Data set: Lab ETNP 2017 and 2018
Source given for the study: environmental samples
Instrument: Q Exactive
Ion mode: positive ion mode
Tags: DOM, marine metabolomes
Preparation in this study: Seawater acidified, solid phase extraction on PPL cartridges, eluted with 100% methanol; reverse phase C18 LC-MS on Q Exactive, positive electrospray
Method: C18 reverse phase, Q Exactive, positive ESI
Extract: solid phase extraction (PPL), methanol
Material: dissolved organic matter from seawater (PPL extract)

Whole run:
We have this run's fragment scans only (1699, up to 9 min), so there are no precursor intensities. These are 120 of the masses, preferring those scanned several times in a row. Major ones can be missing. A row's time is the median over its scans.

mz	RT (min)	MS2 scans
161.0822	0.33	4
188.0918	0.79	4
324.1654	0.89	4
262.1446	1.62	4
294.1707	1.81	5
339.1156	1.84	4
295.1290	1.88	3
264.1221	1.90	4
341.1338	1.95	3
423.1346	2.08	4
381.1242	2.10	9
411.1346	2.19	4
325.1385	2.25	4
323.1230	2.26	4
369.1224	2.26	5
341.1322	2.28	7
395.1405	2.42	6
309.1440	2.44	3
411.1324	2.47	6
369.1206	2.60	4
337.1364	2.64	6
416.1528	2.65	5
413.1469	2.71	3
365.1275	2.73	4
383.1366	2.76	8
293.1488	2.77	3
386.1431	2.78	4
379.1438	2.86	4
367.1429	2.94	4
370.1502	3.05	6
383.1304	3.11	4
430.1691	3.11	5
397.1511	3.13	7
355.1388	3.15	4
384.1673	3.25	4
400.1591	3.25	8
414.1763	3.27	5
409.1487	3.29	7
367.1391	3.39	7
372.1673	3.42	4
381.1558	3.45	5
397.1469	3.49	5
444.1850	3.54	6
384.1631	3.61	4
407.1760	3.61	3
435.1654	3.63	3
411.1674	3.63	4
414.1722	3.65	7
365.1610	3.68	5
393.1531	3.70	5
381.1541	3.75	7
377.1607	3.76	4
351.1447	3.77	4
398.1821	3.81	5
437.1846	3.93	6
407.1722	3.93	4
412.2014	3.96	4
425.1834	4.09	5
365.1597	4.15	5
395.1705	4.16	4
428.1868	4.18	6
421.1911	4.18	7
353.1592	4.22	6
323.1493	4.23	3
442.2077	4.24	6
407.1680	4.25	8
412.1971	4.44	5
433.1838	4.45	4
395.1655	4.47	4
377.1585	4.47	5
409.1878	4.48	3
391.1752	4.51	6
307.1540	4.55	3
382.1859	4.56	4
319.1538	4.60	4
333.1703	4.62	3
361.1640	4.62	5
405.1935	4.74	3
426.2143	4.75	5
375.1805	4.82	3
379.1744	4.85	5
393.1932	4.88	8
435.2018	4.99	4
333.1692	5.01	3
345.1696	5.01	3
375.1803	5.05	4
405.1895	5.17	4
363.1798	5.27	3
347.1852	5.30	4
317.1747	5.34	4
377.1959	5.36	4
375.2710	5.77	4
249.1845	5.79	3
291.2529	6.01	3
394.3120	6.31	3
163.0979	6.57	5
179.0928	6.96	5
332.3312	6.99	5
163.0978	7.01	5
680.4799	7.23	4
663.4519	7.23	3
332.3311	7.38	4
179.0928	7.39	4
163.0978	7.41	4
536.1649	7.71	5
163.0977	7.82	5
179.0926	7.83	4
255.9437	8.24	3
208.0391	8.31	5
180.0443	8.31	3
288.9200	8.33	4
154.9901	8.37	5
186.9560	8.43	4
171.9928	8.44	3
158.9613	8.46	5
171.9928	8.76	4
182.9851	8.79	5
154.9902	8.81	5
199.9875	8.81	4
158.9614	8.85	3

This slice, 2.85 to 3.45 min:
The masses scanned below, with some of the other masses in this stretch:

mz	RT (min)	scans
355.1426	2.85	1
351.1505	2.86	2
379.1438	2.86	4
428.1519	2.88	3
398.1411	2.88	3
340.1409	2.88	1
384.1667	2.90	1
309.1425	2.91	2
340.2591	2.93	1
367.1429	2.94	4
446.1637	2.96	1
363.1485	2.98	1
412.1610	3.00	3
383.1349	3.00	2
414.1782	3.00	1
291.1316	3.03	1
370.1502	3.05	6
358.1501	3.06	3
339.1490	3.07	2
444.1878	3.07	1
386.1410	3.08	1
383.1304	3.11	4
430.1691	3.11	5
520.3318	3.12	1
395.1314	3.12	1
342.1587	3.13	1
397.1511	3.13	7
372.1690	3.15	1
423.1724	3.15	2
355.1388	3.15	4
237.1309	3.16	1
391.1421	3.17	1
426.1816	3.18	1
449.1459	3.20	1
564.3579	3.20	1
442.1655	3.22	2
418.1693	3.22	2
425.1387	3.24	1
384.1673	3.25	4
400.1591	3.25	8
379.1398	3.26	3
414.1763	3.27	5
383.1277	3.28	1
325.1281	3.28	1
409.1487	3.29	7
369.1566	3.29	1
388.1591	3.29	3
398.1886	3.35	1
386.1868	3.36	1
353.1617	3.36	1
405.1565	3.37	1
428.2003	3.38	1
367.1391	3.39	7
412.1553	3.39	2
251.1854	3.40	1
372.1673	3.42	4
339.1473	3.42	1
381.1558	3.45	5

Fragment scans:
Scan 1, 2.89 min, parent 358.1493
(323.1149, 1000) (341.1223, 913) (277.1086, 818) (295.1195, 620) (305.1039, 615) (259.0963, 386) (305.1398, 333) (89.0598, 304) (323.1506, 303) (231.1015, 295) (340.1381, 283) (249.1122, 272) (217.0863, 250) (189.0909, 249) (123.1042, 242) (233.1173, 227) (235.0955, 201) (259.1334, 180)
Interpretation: Ion formula C16H24NO8+; adduct and structure open.
Annotated peaks: 89.0598: C4H9O2+ | 189.0909: C12H13O2+ (C4H11NO6 lost) | 217.0863: C13H13O3+ | 231.1015: C14H15O3+ | 233.1173: C14H17O3+ (C2H7NO5 lost) | 235.0955: C13H15O4+ (C3H9NO4 lost) | 249.1122: C14H17O4+ (C2H7NO4 lost) | 259.0963: C15H15O4+ | 277.1086: C15H17O5+ | 340.1381: C16H22NO7+ (H2O lost) | 341.1223: C16H21O8+ (NH3 lost)

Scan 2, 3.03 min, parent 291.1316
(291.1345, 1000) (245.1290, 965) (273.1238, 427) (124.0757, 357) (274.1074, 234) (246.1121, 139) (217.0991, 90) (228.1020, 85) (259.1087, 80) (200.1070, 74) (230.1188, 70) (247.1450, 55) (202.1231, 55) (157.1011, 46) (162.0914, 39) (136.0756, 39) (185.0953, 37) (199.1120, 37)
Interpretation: C15H19N2O4+; most likely C15H18N2O4 as [M+H]+. No structure assigned.
Annotated peaks: 124.0757: C7H10NO+ (C8H9NO3 lost) | 136.0756: C8H10NO+ (C7H9NO3 lost) | 157.1011: C12H13+ (C3H6N2O4 lost) | 162.0914: C10H12NO+ (C5H7NO3 lost) | 200.1070: C13H14NO+ (C2H5NO3 lost) | 202.1231: C13H16NO+ (C2H3NO3 lost) | 228.1020: C14H14NO2+ (CH5NO2 lost) | 230.1188: C14H16NO2+ (CH3NO2 lost) | 245.1290: C14H17N2O2+ (CH2O2 lost) | 246.1121: C14H16NO3+ (CH3NO lost) | 247.1450: C14H19N2O2+ (CO2 lost) | 259.1087: C14H15N2O3+ (CH4O lost) | 273.1238: C15H17N2O3+ (H2O lost) | 274.1074: C15H16NO4+ (NH3 lost) | 291.1345: C15H19N2O4+ precursor

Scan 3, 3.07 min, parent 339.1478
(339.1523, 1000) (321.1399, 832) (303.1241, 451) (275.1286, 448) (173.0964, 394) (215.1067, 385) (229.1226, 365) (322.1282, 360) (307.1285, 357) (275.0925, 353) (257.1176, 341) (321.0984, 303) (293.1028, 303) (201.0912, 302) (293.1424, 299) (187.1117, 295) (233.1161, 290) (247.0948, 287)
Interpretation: Precursor loses CH2O2 to 293.1424. No formula scored well. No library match.

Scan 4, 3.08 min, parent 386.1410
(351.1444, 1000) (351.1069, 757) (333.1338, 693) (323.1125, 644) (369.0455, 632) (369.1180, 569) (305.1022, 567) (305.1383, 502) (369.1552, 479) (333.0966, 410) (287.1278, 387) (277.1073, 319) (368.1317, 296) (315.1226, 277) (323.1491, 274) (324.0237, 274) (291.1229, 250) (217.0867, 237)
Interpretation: Reads as metal adduct ion. This scan alone may not settle the call.

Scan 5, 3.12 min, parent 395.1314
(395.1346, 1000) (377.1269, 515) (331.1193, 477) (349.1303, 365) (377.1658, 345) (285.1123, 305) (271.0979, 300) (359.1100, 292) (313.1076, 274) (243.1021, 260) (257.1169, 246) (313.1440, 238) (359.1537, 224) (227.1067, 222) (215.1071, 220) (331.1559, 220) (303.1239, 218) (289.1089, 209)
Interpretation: Reads as calcium adduct ion (CaC17H27N2O4S+).

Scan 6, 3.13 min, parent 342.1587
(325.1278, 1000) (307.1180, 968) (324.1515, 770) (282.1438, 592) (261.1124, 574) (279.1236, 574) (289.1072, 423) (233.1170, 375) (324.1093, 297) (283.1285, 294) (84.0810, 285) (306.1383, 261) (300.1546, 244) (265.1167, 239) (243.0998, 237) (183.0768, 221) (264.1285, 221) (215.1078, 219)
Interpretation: Reads as calcium adduct ion (CaC16H27N2O2Na+).

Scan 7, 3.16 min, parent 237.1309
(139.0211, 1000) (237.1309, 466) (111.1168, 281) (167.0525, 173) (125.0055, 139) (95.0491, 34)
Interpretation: Ion formula C14H21OS+; adduct and structure open.
Annotated peaks: 111.1168: C8H15+ (C6H6OS lost) | 125.0055: C6H5OS+ (C8H16 lost) | 139.0211: C7H7OS+ (C7H14 lost) | 167.0525: C9H11OS+ (C5H10 lost) | 237.1309: C14H21OS+ precursor

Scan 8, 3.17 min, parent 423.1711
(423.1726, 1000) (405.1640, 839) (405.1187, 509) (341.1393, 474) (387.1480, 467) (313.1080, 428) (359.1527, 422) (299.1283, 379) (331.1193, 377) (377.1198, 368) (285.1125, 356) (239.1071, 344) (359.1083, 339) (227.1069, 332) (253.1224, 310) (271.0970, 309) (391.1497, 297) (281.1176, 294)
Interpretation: Reads as metal adduct ion.

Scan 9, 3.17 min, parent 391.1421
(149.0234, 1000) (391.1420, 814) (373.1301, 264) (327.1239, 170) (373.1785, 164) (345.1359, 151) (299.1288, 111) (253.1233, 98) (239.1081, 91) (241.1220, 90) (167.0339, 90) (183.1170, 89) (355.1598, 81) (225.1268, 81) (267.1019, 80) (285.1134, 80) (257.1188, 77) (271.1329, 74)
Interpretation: Precursor loses CH2O2 to 345.1359. Candidate ion formulas, none certain: C19H24N2O5P+, score 0.60; C20H24ClN2O4+, score 0.21; C24H20N2NaO2+, score 0.09. The first would be C19H23N2O5P as [M+H]+. Assuming C19H24N2O5P+: assigned product ions: 373.1301 C19H22N2O4P+, 345.1359 C18H22N2O3P+, 253.1233 C17H17O2+, 241.1220 C16H17O2+, 225.1268 C16H17O+, 183.1170 C14H15+. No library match.

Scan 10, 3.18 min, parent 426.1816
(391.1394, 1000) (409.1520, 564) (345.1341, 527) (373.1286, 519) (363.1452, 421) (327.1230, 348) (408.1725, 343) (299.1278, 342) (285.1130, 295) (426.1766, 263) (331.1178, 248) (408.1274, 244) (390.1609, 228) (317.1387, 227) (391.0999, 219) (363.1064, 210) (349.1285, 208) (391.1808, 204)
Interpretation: Precursor loses H2O to 408.1725, 2 H2O to 390.1609. No formula scored well. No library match.

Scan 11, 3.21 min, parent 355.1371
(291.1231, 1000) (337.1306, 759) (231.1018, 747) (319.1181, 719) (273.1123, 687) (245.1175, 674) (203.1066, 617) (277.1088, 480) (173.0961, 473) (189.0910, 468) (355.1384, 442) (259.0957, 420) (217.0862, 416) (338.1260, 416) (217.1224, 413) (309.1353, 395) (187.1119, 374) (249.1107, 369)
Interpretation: Reads as calcium adduct ion (CaC15H27N2O3S+).

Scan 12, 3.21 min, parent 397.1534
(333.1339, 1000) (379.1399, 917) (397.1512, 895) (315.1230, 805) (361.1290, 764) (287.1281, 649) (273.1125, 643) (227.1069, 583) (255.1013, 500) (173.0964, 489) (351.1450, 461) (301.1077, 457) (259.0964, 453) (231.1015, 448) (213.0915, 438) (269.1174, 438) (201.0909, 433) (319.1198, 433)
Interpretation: Reads as calcium adduct ion (CaC15H32NO6Cl+).

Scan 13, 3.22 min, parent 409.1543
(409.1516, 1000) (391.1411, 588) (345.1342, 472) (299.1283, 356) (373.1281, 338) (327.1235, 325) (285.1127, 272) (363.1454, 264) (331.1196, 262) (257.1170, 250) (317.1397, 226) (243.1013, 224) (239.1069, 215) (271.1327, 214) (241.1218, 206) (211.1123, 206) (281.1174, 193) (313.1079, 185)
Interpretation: Reads as metal adduct ion.

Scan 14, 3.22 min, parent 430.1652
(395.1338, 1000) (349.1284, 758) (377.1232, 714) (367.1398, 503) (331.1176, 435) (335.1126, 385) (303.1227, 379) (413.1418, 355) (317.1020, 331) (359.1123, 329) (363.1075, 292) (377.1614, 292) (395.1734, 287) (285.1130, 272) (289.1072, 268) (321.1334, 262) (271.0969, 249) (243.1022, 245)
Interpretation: Reads as metal adduct ion.

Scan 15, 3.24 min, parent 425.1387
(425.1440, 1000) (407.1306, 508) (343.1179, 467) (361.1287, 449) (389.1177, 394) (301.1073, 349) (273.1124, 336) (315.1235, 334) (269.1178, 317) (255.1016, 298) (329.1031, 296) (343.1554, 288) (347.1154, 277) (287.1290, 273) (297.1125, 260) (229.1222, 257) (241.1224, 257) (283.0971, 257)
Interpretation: Reads as calcium adduct ion (CaC15H31NO8S+).

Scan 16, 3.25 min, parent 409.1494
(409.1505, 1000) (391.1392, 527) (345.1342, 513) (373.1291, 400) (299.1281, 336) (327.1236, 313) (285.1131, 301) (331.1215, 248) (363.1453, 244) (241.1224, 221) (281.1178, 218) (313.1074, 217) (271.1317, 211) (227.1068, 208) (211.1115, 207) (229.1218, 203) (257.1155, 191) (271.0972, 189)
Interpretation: Tentatively Eurycomanone, C=C1C(O)C2(O)OCC34C(CC5C(C)=CC(=O)C(O)C5(C)C23)OC(=O)C(O)C14O or a related isomer (C20H24O9, [M+H]+).
Structure candidates for C20H24O9 [M+H]+, most likely first: Eurycomanone, C=C1C(O)C2(O)OCC34C(CC5C(C)=CC(=O)C(O)C5(C)C23)OC(=O)C(O)C14O: 0.19 | CC1C(=O)OC2C(O)C34C5CC(C(C)(C)C)C36CC(=O)OC6OC4(C(=O)O5)C12O: 0.09 | CC1=CC(=O)C(O)C2(C)C1CC1OC(=O)C(O)C3(O)C(C)C4(O)C(=O)OCC13C42: 0.07 | other: 0.65
Annotated peaks: 211.1115: C15H15O+ (C5H10O8 lost) | 227.1068: C15H15O2+ (C5H10O7 lost) | 229.1218: C15H17O2+ (C5H8O7 lost) | 241.1224: C16H17O2+ (C4H8O7 lost) | 271.0972: C16H15O4+ (C4H10O5 lost) | 271.1317: C17H19O3+ (C3H6O6 lost) | 281.1178: C18H17O3+ | 285.1131: C17H17O4+ (C3H8O5 lost) | 299.1281: C18H19O4+ (C2H6O5 lost) | 313.1074: C18H17O5+ | 327.1236: C19H19O5+ | 345.1342: C19H21O6+ (CH2O2 + H2O lost) | 363.1453: C19H23O7+ (CH2O2 lost) | 373.1291: C20H21O7+ (2 H2O lost) | 391.1392: C20H23O8+ (H2O lost) | 409.1505: C20H25O9+ precursor

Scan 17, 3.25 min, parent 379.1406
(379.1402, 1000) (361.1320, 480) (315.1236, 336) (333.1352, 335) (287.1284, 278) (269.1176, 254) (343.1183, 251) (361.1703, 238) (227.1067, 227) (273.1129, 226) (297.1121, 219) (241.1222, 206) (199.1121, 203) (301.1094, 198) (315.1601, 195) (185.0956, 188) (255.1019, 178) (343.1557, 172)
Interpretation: Ion formula C19H23O8+; adduct and structure open.
Annotated peaks: 185.0956: C13H13O+ (C6H10O7 lost) | 199.1121: C14H15O+ (C5H8O7 lost) | 227.1067: C15H15O2+ (C4H8O6 lost) | 241.1222: C16H17O2+ (C3H6O6 lost) | 255.1019: C16H15O3+ (C3H8O5 lost) | 269.1176: C17H17O3+ (C2H6O5 lost) | 273.1129: C16H17O4+ (C3H6O4 lost) | 287.1284: C17H19O4+ (C2H4O4 lost) | 297.1121: C18H17O4+ | 315.1236: C18H19O5+ (CH2O2 + H2O lost) | 333.1352: C18H21O6+ (CH2O2 lost) | 343.1183: C19H19O6+ (2 H2O lost) | 379.1402: C19H23O8+ precursor

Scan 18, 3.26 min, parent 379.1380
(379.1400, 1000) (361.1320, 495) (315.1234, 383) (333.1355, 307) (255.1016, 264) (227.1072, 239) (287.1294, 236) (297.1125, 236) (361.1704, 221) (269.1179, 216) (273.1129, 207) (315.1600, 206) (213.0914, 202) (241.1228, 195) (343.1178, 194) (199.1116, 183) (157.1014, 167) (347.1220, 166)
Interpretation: Ion formula C19H23O8+; adduct and structure open.
Annotated peaks: 157.1014: C12H13+ | 199.1116: C14H15O+ (C5H8O7 lost) | 213.0914: C14H13O2+ (C5H10O6 lost) | 227.1072: C15H15O2+ (C4H8O6 lost) | 241.1228: C16H17O2+ (C3H6O6 lost) | 255.1016: C16H15O3+ (C3H8O5 lost) | 269.1179: C17H17O3+ (C2H6O5 lost) | 273.1129: C16H17O4+ (C3H6O4 lost) | 287.1294: C17H19O4+ (C2H4O4 lost) | 297.1125: C18H17O4+ | 315.1234: C18H19O5+ (CH2O2 + H2O lost) | 343.1178: C19H19O6+ (2 H2O lost) | 379.1400: C19H23O8+ precursor

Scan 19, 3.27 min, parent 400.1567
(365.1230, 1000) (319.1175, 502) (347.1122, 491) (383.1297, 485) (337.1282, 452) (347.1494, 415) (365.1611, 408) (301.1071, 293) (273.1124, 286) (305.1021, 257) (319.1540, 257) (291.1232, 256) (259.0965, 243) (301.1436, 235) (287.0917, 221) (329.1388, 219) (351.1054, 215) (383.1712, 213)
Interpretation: Reads as metal adduct ion.

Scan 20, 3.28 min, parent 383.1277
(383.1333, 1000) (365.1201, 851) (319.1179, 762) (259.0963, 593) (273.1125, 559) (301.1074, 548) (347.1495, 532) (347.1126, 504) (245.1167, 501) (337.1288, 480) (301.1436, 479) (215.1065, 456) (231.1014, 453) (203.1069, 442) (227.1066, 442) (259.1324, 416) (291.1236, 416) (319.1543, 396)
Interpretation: Reads as calcium adduct ion (CaC18H28O4Cl+).

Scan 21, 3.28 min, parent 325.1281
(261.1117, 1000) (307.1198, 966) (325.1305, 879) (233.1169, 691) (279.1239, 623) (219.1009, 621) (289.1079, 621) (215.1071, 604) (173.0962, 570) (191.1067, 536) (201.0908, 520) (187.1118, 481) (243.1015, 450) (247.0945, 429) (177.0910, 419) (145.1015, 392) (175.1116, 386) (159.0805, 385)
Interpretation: Precursor loses 2 H2O to 289.1079, CH2O2 to 279.1239, CH2O2 + H2O to 261.1117. By mass alone: 145.1015 C11H13+. Candidate ion formulas, none certain: C17H17N4O3+, score 0.08. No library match.

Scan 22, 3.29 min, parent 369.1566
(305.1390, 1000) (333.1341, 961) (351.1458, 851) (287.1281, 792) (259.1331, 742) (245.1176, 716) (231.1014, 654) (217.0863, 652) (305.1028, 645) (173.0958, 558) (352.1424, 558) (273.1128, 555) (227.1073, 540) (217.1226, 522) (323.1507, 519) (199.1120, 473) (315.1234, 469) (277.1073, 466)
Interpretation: C18H25O8+; most likely C18H24O8 as [M+H]+. No structure assigned.
Annotated peaks: 173.0958: C12H13O+ (C6H12O7 lost) | 199.1120: C14H15O+ (C4H10O7 lost) | 217.0863: C13H13O3+ (C5H12O5 lost) | 217.1226: C14H17O2+ (C4H8O6 lost) | 227.1073: C15H15O2+ | 231.1014: C14H15O3+ (C4H10O5 lost) | 245.1176: C15H17O3+ (C3H8O5 lost) | 259.1331: C16H19O3+ (C2H6O5 lost) | 273.1128: C16H17O4+ | 277.1073: C15H17O5+ (C3H8O3 lost) | 287.1281: C17H19O4+ | 305.1028: C16H17O6+ | 305.1390: C17H21O5+ (CH2O2 + H2O lost) | 315.1234: C18H19O5+ (3 H2O lost) | 323.1507: C17H23O6+ (CH2O2 lost) | 333.1341: C18H21O6+ (2 H2O lost) | 351.1458: C18H23O7+ (H2O lost)

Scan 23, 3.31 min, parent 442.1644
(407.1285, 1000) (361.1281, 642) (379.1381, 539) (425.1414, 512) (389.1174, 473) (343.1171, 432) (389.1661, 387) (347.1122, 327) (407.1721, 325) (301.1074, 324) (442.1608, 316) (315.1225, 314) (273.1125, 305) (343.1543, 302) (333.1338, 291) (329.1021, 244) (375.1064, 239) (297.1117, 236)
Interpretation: Precursor loses H2O + NH3 to 407.1285. Candidate ion formulas, none certain: C22H29NNaO5S+, score 0.10. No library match.

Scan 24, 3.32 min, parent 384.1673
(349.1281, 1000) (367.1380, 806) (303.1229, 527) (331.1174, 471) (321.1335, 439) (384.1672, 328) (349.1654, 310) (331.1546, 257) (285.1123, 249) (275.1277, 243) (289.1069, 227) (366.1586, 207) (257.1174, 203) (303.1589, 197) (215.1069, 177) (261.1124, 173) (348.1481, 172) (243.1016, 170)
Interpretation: Reads as metal adduct ion.

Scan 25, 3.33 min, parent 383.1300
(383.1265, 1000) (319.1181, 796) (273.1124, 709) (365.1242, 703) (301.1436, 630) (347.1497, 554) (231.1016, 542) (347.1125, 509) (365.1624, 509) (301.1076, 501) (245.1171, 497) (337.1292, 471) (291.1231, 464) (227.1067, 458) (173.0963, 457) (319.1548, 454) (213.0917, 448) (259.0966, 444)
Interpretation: Reads as calcium adduct ion (CaC18H28O4Cl+).

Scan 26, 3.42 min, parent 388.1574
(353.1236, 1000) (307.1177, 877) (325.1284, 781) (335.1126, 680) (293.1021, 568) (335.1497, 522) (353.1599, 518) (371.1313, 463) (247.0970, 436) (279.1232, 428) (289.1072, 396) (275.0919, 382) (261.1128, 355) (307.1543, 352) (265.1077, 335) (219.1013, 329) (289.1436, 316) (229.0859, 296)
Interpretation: Precursor loses NH3 to 371.1313. No formula scored well. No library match.

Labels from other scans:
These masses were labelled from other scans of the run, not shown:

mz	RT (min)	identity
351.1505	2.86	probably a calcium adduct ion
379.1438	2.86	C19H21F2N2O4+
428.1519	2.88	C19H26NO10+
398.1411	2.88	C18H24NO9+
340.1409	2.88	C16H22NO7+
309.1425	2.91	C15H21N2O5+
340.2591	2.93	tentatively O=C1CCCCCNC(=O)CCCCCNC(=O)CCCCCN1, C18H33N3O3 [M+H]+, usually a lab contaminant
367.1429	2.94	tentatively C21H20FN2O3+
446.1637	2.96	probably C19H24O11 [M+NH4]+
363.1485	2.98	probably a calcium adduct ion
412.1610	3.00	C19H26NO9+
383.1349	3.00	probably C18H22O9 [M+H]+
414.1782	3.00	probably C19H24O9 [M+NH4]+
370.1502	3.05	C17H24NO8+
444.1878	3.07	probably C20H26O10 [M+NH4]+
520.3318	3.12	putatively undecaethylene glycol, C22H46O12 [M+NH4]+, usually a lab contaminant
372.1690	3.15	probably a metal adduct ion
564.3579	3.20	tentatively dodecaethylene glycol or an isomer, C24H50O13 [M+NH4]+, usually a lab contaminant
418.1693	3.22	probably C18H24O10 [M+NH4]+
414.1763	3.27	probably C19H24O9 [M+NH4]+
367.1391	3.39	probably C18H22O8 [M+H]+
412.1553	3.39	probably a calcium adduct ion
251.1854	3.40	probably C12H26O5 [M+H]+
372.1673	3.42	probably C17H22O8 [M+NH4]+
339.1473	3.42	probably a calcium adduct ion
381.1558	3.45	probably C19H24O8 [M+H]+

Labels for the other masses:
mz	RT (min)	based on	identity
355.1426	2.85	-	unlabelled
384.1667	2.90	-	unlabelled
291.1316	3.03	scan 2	probably C15H18N2O4 [M+H]+
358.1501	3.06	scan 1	C16H24NO8+
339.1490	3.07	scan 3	unlabelled
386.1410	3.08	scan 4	probably a metal adduct ion
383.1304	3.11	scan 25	probably a calcium adduct ion
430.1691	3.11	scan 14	probably a metal adduct ion
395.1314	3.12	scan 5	probably a calcium adduct ion
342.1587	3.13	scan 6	probably a calcium adduct ion
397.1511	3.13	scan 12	probably a calcium adduct ion
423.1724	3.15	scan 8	probably a metal adduct ion
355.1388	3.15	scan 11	probably a calcium adduct ion
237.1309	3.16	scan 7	C14H21OS+
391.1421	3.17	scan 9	unlabelled
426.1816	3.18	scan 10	unlabelled
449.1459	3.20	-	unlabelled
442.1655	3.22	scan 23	unlabelled
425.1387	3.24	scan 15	probably a calcium adduct ion
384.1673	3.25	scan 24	probably a metal adduct ion
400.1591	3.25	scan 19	probably a metal adduct ion
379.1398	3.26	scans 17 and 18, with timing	probably [M+H-H2O]+ of the molecule that gives 414.1763 (C19H24O9)
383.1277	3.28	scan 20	probably a calcium adduct ion
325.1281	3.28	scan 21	unlabelled
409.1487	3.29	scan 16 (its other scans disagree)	tentatively Eurycomanone or an isomer, C20H24O9 [M+H]+
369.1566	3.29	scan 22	probably C18H24O8 [M+H]+
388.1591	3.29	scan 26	unlabelled
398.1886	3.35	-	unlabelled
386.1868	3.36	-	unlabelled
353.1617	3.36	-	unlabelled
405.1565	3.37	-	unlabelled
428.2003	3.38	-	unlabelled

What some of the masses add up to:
- At 3.27 min, 2 masses probably come from one molecule, C19H24O9: 414.1763 [M+NH4]+ and 379.1398 [M+H-H2O]+.